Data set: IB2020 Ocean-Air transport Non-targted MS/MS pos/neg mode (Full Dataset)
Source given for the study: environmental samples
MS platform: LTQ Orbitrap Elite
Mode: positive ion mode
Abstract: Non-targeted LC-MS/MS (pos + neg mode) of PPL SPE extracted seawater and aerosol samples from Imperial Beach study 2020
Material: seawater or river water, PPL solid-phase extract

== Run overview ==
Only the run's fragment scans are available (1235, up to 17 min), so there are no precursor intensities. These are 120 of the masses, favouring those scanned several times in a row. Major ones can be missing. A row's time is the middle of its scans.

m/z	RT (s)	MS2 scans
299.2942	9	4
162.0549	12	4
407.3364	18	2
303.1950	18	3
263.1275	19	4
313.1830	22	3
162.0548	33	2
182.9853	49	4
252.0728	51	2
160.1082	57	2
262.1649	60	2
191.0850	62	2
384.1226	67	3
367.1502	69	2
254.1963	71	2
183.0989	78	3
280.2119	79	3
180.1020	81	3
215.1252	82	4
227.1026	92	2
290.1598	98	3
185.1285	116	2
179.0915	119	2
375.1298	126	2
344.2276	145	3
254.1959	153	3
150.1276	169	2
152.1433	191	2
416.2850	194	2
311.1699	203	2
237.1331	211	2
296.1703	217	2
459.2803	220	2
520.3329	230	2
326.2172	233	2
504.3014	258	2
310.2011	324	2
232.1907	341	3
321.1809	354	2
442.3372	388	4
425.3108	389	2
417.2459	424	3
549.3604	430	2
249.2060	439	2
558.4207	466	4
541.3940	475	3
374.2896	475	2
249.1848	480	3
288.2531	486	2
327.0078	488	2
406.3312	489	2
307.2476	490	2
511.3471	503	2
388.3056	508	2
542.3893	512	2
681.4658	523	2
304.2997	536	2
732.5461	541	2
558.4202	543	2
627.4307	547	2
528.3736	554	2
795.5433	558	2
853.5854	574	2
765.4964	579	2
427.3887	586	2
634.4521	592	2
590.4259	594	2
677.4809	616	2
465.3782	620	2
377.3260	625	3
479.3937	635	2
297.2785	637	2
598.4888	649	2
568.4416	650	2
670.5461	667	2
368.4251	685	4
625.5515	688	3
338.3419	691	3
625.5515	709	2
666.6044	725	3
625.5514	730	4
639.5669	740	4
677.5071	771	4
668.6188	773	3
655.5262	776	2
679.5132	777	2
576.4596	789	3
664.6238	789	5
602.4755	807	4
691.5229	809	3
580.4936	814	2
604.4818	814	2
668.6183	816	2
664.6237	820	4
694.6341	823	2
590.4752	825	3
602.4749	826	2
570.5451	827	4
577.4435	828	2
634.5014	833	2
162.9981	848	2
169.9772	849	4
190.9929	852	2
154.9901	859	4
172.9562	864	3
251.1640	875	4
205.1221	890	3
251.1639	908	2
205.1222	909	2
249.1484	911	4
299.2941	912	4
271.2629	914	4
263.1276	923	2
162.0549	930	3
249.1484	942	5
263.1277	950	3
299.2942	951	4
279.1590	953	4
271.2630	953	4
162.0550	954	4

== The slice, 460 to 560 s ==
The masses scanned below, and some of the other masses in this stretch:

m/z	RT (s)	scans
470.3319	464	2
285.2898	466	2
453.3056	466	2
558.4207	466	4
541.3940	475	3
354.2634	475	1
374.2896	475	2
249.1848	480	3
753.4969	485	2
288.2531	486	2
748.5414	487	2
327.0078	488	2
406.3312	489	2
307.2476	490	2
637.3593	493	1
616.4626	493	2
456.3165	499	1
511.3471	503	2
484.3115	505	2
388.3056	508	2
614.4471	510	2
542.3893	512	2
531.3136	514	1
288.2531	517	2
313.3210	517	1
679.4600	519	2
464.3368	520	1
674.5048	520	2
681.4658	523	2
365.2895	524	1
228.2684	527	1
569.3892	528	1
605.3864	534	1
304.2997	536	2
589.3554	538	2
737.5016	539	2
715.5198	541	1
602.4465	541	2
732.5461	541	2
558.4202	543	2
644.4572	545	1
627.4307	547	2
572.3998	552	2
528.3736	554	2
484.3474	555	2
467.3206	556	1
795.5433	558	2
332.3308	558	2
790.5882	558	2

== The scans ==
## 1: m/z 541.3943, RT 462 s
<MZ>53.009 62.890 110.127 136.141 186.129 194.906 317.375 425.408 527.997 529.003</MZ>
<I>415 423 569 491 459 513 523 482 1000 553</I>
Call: Ion formula probably C27H57O10+. A better scan would help confirm this.

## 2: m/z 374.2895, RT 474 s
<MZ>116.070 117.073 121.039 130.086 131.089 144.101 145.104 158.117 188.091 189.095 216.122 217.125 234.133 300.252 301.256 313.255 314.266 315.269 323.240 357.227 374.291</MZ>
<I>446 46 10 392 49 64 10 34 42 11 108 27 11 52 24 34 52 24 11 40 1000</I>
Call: Precursor loses C2H4O2 to 314.266. Candidate ion formulas, none certain: C20H40NO5+ 0.68. Under C20H40NO5+: fragment formulas: 314.266 C18H36NO3+, 300.252 C17H34NO3+, 216.122 C10H18NO4+, 188.091 C8H14NO4+, 158.117 C8H16NO2+, 144.101 C7H14NO2+, 130.086 C6H12NO2+, 116.070 C5H10NO2+.

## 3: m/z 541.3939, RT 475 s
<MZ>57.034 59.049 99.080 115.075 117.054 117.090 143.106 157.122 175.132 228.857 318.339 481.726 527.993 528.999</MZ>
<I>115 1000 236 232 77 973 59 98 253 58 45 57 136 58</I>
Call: Tentative: PPG (9) (C27H56O10, [M+H]+), OCC(C)OCC(C)OCC(C)OCC(C)OCC(C)OCC(C)OCC(C)OCC(C)OCC(C)O, or a close isomer.
Annotated peaks: 57.034 = C3H5O+; 59.049 = C3H7O+; 99.080 = C6H11O+; 115.075 = C6H11O2+; 117.090 = C6H13O2+; 175.132 = C9H19O3+

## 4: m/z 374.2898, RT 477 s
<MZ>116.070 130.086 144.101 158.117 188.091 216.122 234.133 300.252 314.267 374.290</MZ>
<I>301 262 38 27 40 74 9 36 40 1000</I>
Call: The ion is C20H40NO5+. (p = 0.95). Class: Carboxylic acids and derivatives.
Annotated peaks: 116.070 = C5H10NO2+; 130.086 = C6H12NO2+; 144.101 = C7H14NO2+; 158.117 = C8H16NO2+; 188.091 = C8H14NO4+; 216.122 = C10H18NO4+; 300.252 = C17H34NO3+ (loss of C3H6O2); 314.267 = C18H36NO3+ (loss of C2H4O2); 374.290 = C20H40NO5+ precursor

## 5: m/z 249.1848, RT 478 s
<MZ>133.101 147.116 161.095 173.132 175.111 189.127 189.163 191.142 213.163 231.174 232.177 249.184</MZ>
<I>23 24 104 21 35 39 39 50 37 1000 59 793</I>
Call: C16H25O2+; most likely C16H24O2 as [M+H]+. No structure assigned. (p = 0.98).
Annotated peaks: 161.095 = C11H13O+ (loss of C5H12O); 191.142 = C13H19O+ (loss of C3H6O); 231.174 = C16H23O+ (loss of H2O); 249.184 = C16H25O2+ precursor
Candidates for C16H24O2 [M+H]+, with the chance of each: CC1=C2CC3CC(CO)C(C)C2(CC1=O)C3(C)C 0.13; CCCC1CCC2=C(CCC3(C)C2=CCC3O)O1 0.08; CC1(C)CCCC2(C)C1=CC(=O)C1(C)OCCC21 0.04; none of these 0.75

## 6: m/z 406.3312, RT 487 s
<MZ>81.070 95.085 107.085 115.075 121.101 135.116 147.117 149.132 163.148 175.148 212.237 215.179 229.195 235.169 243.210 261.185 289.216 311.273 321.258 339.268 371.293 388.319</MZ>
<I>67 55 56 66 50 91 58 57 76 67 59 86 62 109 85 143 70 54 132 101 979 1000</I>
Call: C25H44NO3+; most likely C25H43NO3 as [M+H]+. No structure assigned. (p = 0.89). Class: Steroids and steroid derivatives.
Annotated peaks: 81.070 = C6H9+; 95.085 = C7H11+; 107.085 = C8H11+; 115.075 = C6H11O2+; 121.101 = C9H13+; 135.116 = C10H15+; 147.117 = C11H15+; 149.132 = C11H17+; 163.148 = C12H19+; 175.148 = C13H19+; 212.237 = C14H30N+; 229.195 = C17H25+; 235.169 = C15H23O2+; 243.210 = C18H27+; 289.216 = C19H29O2+; 311.273 = C23H35+; 371.293 = C25H39O2+ (loss of H2O + NH3); 388.319 = C25H42NO2+ (loss of H2O)
Candidates for C25H43NO3 [M+H]+, with the chance of each: COC(=O)CCC(C)C1CCC2C3CCC4CC(N)CCC4(C)C3CC(O)C12C (in silico) 0.11; COC(=O)CCC(C)C1CCC2C3C(O)CC4CC(N)CCC4(C)C3CCC12C 0.04; COC(=O)CCC(C)C1CCC2C3CCC4CC(O)CCC4(C)C3CC(N)C12C 0.03; none of these 0.82

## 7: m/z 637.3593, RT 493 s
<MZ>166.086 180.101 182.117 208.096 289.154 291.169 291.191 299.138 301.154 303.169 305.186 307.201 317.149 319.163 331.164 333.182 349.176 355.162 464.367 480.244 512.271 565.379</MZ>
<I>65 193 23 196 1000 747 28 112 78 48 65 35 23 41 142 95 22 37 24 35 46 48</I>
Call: C35H49N4O7+; most likely C35H48N4O7 as [M+H]+. No structure assigned. (p = 0.91). Class: Tetrapyrroles and derivatives.
Annotated peaks: 166.086 = C9H12NO2+; 180.101 = C10H14NO2+; 208.096 = C11H14NO3+; 289.154 = C16H21N2O3+; 291.169 = C16H23N2O3+; 299.138 = C17H19N2O3+; 301.154 = C17H21N2O3+; 303.169 = C17H23N2O3+; 319.163 = C17H23N2O4+; 331.164 = C18H23N2O4+

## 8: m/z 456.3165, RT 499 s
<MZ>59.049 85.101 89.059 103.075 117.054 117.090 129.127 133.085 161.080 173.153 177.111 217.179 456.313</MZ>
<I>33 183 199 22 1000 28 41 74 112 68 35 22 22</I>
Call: [M+NH4]+ of C21H42O9, probably CCCCCCOCCOCCOCCOCCOCCOCCOCC(=O)OC. (p = 0.74). Class: Carboxylic acids and derivatives.
Annotated peaks: 85.101 = C6H13+ (*CCCCCC); 89.059 = C4H9O2+; 117.054 = C5H9O3+ (*CCOCC(=O)OC); 129.127 = C8H17O+ (*CCOCCCCCC); 133.085 = C6H13O3+; 161.080 = C7H13O4+ (*CCOCCOCC(=O)OC); 173.153 = C10H21O2+ (*CCOCCOCCCCCC); 456.313 = C21H46NO9+ precursor
Candidates for C21H42O9 [M+NH4]+, with the chance of each: CCCCCCOCCOCCOCCOCCOCCOCCOCC(=O)OC 0.74; none of these 0.26

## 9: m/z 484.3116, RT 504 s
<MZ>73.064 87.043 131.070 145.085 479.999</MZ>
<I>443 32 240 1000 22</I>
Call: C22H46NO10+; most likely C22H42O10 as [M+NH4]+. No structure assigned. (p = 0.91).
Annotated peaks: 73.064 = C4H9O+; 131.070 = C6H11O3+; 145.085 = C7H13O3+

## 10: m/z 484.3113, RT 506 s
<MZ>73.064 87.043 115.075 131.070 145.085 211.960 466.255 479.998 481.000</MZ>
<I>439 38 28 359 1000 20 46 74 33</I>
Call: C22H46NO10+; most likely C22H42O10 as [M+NH4]+. No structure assigned. (p = 0.90).
Annotated peaks: 73.064 = C4H9O+; 131.070 = C6H11O3+; 145.085 = C7H13O3+

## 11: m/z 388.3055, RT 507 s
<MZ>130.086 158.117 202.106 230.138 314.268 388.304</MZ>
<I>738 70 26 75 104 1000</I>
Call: Ion formula probably C21H42NO5+. (p = 0.90).
Annotated peaks: 130.086 = C6H12NO2+; 158.117 = C8H16NO2+; 230.138 = C11H20NO4+; 314.268 = C18H36NO3+ (loss of C3H6O2); 388.304 = C21H42NO5+ precursor

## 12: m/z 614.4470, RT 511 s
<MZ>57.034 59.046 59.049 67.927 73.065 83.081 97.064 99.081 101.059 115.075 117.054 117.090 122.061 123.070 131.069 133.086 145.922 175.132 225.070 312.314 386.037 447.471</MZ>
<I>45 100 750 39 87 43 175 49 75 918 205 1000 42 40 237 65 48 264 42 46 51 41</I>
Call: C30H64NO11+; most likely C30H60O11 as [M+NH4]+. No structure assigned. (p = 0.91). Class: Organooxygen compounds.
Annotated peaks: 57.034 = C3H5O+; 59.049 = C3H7O+; 73.065 = C4H9O+; 97.064 = C6H9O+; 99.081 = C6H11O+; 101.059 = C5H9O2+; 115.075 = C6H11O2+; 117.054 = C5H9O3+; 117.090 = C6H13O2+; 131.069 = C6H11O3+; 133.086 = C6H13O3+; 175.132 = C9H19O3+

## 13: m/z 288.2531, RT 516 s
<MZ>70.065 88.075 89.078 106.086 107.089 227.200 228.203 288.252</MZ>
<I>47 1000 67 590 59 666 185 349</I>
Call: Level 2: Lauryl diethanolamide | C16H33NO3 | [M+H]+ | CCCCCCCCCCCC(=O)N(CCO)CCO Branching and double-bond position are not determined by this spectrum.
Annotated peaks: 70.065 = C4H8N+; 88.075 = C4H10NO+; 106.086 = C4H12NO2+; 227.200 = C14H27O2+ (loss of C2H7NO); 288.252 = C16H34NO3+ precursor

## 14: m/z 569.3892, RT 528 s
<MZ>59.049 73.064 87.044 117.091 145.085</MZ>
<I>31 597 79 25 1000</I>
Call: Ion formula probably C28H57O11+. (p = 0.57).
Annotated peaks: 73.064 = C4H9O+; 87.044 = C4H7O2+; 145.085 = C7H13O3+

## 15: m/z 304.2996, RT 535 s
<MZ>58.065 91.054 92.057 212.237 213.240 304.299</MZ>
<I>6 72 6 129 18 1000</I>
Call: [M]+ of C21H38N: Benzododecinium, CCCCCCCCCCCC[N+](C)(C)Cc1ccccc1, or an isomer much like it. (p = 0.97). Class: Benzene and substituted derivatives.
Annotated peaks: 58.065 = C3H8N+; 91.054 = C7H7+; 212.237 = C14H30N+ (loss of C7H8); 304.299 = C21H38N+ precursor

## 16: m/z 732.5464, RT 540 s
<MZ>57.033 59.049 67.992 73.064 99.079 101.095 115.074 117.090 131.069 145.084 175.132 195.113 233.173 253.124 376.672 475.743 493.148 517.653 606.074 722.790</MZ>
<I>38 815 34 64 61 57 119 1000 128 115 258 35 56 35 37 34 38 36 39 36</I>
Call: PPG (12), CC(O)COC(C)COC(C)COC(C)COC(C)COC(C)COC(C)COC(C)COC(C)COC(C)COC(C)COC(C)CO; C36H74O13, [M+NH4]+. No standard was run. (p = 0.92). Class: Organooxygen compounds.
Annotated peaks: 59.049 = C3H7O+; 73.064 = C4H9O+; 99.079 = C6H11O+; 101.095 = C6H13O+; 115.074 = C6H11O2+; 117.090 = C6H13O2+; 131.069 = C6H11O3+; 145.084 = C7H13O3+; 175.132 = C9H19O3+; 233.173 = C12H25O4+
Candidates for C36H74O13 [M+NH4]+, with the chance of each: PPG (12), CC(O)COC(C)COC(C)COC(C)COC(C)COC(C)COC(C)COC(C)COC(C)COC(C)COC(C)COC(C)CO 0.92; none of these 0.08

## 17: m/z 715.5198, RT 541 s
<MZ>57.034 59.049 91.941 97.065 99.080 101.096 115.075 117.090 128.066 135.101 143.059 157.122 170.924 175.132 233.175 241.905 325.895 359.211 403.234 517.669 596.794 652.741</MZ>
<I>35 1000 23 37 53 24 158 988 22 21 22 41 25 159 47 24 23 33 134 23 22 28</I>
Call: Elutes with scan 16, and together they fit one molecule, C36H74O13, as [M+NH4]+ there and [M+H]+ here. PPG (12), CC(O)COC(C)COC(C)COC(C)COC(C)COC(C)COC(C)COC(C)COC(C)COC(C)COC(C)COC(C)CO; C36H74O13, [M+H]+. No standard was run. (p = 0.94). Class: Organooxygen compounds.
Annotated peaks: 59.049 = C3H7O+; 99.080 = C6H11O+; 115.075 = C6H11O2+; 117.090 = C6H13O2+; 175.132 = C9H19O3+
Candidates for C36H74O13 [M+H]+, with the chance of each: PPG (12), CC(O)COC(C)COC(C)COC(C)COC(C)COC(C)COC(C)COC(C)COC(C)COC(C)COC(C)COC(C)CO 0.94; none of these 0.06

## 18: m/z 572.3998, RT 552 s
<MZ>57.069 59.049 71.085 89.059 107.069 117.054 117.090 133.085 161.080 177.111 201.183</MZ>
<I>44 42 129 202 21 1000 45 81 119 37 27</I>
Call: [M+NH4]+ of C27H54O11; best candidate, uncertain: CCCCCCCCOCCOCCOCCOCCOCCOCCOCCOCCOCC(=O)OC. (p = 0.50). Class: Carboxylic acids and derivatives.
Annotated peaks: 57.069 = C4H9+; 59.049 = C3H7O+; 71.085 = C5H11+; 89.059 = C4H9O2+; 117.054 = C5H9O3+; 117.090 = C6H13O2+; 133.085 = C6H13O3+; 161.080 = C7H13O4+
Candidates for C27H54O11 [M+NH4]+, with the chance of each: CCCCCCCCOCCOCCOCCOCCOCCOCCOCCOCCOCC(=O)OC 0.50; none of these 0.50

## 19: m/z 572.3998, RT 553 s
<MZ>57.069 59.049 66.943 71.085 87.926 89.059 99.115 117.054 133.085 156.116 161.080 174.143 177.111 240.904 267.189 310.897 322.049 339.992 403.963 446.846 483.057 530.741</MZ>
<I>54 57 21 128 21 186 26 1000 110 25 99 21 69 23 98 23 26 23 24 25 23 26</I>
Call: C27H58NO11+; most likely C27H54O11 as [M+NH4]+. No structure assigned. (p = 0.97). Class: Carboxylic acids and derivatives.
Annotated peaks: 57.069 = C4H9+; 59.049 = C3H7O+; 71.085 = C5H11+; 89.059 = C4H9O2+; 117.054 = C5H9O3+; 133.085 = C6H13O3+; 161.080 = C7H13O4+; 177.111 = C8H17O4+
Candidates for C27H54O11 [M+NH4]+, with the chance of each: CCCCCCCCOCCOCCOCCOCCOCCOCCOCCOCCOCC(=O)OC 0.50; none of these 0.50

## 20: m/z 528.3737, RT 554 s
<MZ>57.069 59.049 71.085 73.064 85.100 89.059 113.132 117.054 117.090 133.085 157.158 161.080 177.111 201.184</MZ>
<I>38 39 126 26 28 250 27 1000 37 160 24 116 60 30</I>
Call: [M+NH4]+ of C25H50O10; best candidate, uncertain: CCCCCCCCOCCOCCOCCOCCOCCOCCOCCOCC(=O)OC. (p = 0.60). Class: Carboxylic acids and derivatives.
Annotated peaks: 71.085 = C5H11+; 89.059 = C4H9O2+; 117.054 = C5H9O3+; 133.085 = C6H13O3+; 161.080 = C7H13O4+; 177.111 = C8H17O4+
Candidates for C25H50O10 [M+NH4]+, with the chance of each: CCCCCCCCOCCOCCOCCOCCOCCOCCOCCOCC(=O)OC 0.60; none of these 0.40

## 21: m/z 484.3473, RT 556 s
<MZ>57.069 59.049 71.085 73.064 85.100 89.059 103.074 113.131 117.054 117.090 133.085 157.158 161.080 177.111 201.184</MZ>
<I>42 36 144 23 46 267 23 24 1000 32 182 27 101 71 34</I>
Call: [M+NH4]+ of C23H46O9, probably CCCCCCCCOCCOCCOCCOCCOCCOCCOCC(=O)OC. (p = 0.74). Class: Carboxylic acids and derivatives.
Annotated peaks: 57.069 = C4H9+ (*CCCC); 71.085 = C5H11+ (*CCCCC); 85.100 = C6H13+ (*CCCCCC); 89.059 = C4H9O2+; 117.054 = C5H9O3+ (*CCOCC(=O)OC); 133.085 = C6H13O3+; 161.080 = C7H13O4+ (*CCOCCOCC(=O)OC); 177.111 = C8H17O4+
Candidates for C23H46O9 [M+NH4]+, with the chance of each: CCCCCCCCOCCOCCOCCOCCOCCOCCOCC(=O)OC 0.74; none of these 0.26

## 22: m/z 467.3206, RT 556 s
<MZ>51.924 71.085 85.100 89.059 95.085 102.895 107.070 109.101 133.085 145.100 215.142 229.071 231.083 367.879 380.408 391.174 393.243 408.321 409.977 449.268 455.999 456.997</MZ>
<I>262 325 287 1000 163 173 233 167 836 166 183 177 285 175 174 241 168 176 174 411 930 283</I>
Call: Ion formula probably C23H47O9+. Another ion of the same compound would help confirm this.

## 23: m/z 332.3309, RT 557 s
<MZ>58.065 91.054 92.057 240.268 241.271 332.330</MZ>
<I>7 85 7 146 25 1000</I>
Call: [M]+ of C23H42N: Benzyl-dimethyl-tetradecylammonium, CCCCCCCCCCCCCC[N+](C)(C)Cc1ccccc1, or an isomer much like it. (p = 0.96).
Annotated peaks: 58.065 = C3H8N+; 91.054 = C7H7+; 240.268 = C16H34N+ (loss of C7H8); 332.330 = C23H42N+ precursor

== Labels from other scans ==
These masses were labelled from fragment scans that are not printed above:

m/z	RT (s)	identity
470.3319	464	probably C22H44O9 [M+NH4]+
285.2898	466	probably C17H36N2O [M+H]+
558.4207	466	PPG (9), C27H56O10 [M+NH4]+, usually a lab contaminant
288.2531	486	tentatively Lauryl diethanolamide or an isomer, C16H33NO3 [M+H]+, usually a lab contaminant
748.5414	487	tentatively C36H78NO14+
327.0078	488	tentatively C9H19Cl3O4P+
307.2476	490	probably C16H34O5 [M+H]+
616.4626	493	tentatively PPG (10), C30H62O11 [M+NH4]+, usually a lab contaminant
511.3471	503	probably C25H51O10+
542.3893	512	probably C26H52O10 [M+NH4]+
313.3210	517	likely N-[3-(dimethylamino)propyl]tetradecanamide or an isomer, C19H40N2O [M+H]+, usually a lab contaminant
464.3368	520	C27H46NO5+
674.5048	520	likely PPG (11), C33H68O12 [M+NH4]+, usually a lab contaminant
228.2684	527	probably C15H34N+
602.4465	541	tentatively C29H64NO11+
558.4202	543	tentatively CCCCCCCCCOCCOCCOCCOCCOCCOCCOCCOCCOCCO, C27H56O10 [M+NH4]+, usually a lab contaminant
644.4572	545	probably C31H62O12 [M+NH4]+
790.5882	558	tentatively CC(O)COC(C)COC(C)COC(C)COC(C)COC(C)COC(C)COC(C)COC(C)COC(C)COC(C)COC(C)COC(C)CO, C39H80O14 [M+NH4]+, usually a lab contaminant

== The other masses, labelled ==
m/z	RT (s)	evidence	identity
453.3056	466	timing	probably [M+H]+ of the molecule that gives 470.3319 (C22H44O9)
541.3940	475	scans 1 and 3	tentatively PPG (9) or an isomer, C27H56O10 [M+H]+, usually a lab contaminant
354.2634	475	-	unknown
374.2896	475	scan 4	C20H40NO5+
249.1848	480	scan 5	probably C16H24O2 [M+H]+
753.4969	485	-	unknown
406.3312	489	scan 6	probably C25H43NO3 [M+H]+
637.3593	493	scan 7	probably C35H48N4O7 [M+H]+
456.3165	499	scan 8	likely CCCCCCOCCOCCOCCOCCOCCOCCOCC(=O)OC, C21H42O9 [M+NH4]+, usually a lab contaminant
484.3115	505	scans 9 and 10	probably C22H42O10 [M+NH4]+
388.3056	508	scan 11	tentatively C21H42NO5+
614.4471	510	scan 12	probably C30H60O11 [M+NH4]+
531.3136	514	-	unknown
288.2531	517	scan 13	putatively Lauryl diethanolamide or an isomer, C16H33NO3 [M+H]+, usually a lab contaminant
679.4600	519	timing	probably [M+Na]+ of the molecule that gives 674.5048 (likely PPG (11)), usually a lab contaminant
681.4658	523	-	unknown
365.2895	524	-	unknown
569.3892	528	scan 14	tentatively C28H57O11+
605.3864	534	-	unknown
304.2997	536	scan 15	Benzododecinium or an isomer, C21H38N [M]+, usually a lab contaminant
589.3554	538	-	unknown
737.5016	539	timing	probably [M+Na]+ of the molecule that gives 715.5198 (PPG (12)), usually a lab contaminant
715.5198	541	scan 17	PPG (12), C36H74O13 [M+H]+, usually a lab contaminant
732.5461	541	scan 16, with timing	probably [M+NH4]+ of the molecule that gives 715.5198 (PPG (12)), usually a lab contaminant
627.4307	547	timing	probably [M+H]+ of the molecule that gives 644.4572 (C31H62O12)
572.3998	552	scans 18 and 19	tentatively CCCCCCCCOCCOCCOCCOCCOCCOCCOCCOCCOCC(=O)OC, C27H54O11 [M+NH4]+, usually a lab contaminant
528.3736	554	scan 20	tentatively CCCCCCCCOCCOCCOCCOCCOCCOCCOCCOCC(=O)OC, C25H50O10 [M+NH4]+, usually a lab contaminant
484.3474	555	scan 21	likely CCCCCCCCOCCOCCOCCOCCOCCOCCOCC(=O)OC, C23H46O9 [M+NH4]+, usually a lab contaminant
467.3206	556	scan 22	tentatively C23H47O9+
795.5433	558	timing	probably [M+Na]+ of the molecule that gives 790.5882 (C39H80O14), usually a lab contaminant
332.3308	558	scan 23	Benzyl-dimethyl-tetradecylammonium or an isomer, C23H42N [M]+, usually a lab contaminant

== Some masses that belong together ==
- At 464 s, 2 masses probably come from one molecule, C22H44O9: 470.3319 [M+NH4]+ and 453.3056 [M+H]+.
- At 520 s, 2 masses probably come from one molecule, likely PPG (11) (C33H68O12), usually a lab contaminant: 674.5048 [M+NH4]+ and 679.4600 [M+Na]+.
- At 541 s, 3 masses probably come from one molecule, PPG (12) (C36H74O13), usually a lab contaminant: 715.5198 [M+H]+, 737.5016 [M+Na]+ and 732.5461 [M+NH4]+.
- At 545 s, 2 masses probably come from one molecule, C31H62O12: 644.4572 [M+NH4]+ and 627.4307 [M+H]+.
- At 558 s, 2 masses probably come from one molecule, tentatively CC(O)COC(C)COC(C)COC(C)COC(C)COC(C)COC(C)COC(C)COC(C)COC(C)COC(C)COC(C)COC(C)CO (C39H80O14), usually a lab contaminant: 790.5882 [M+NH4]+ and 795.5433 [M+Na]+.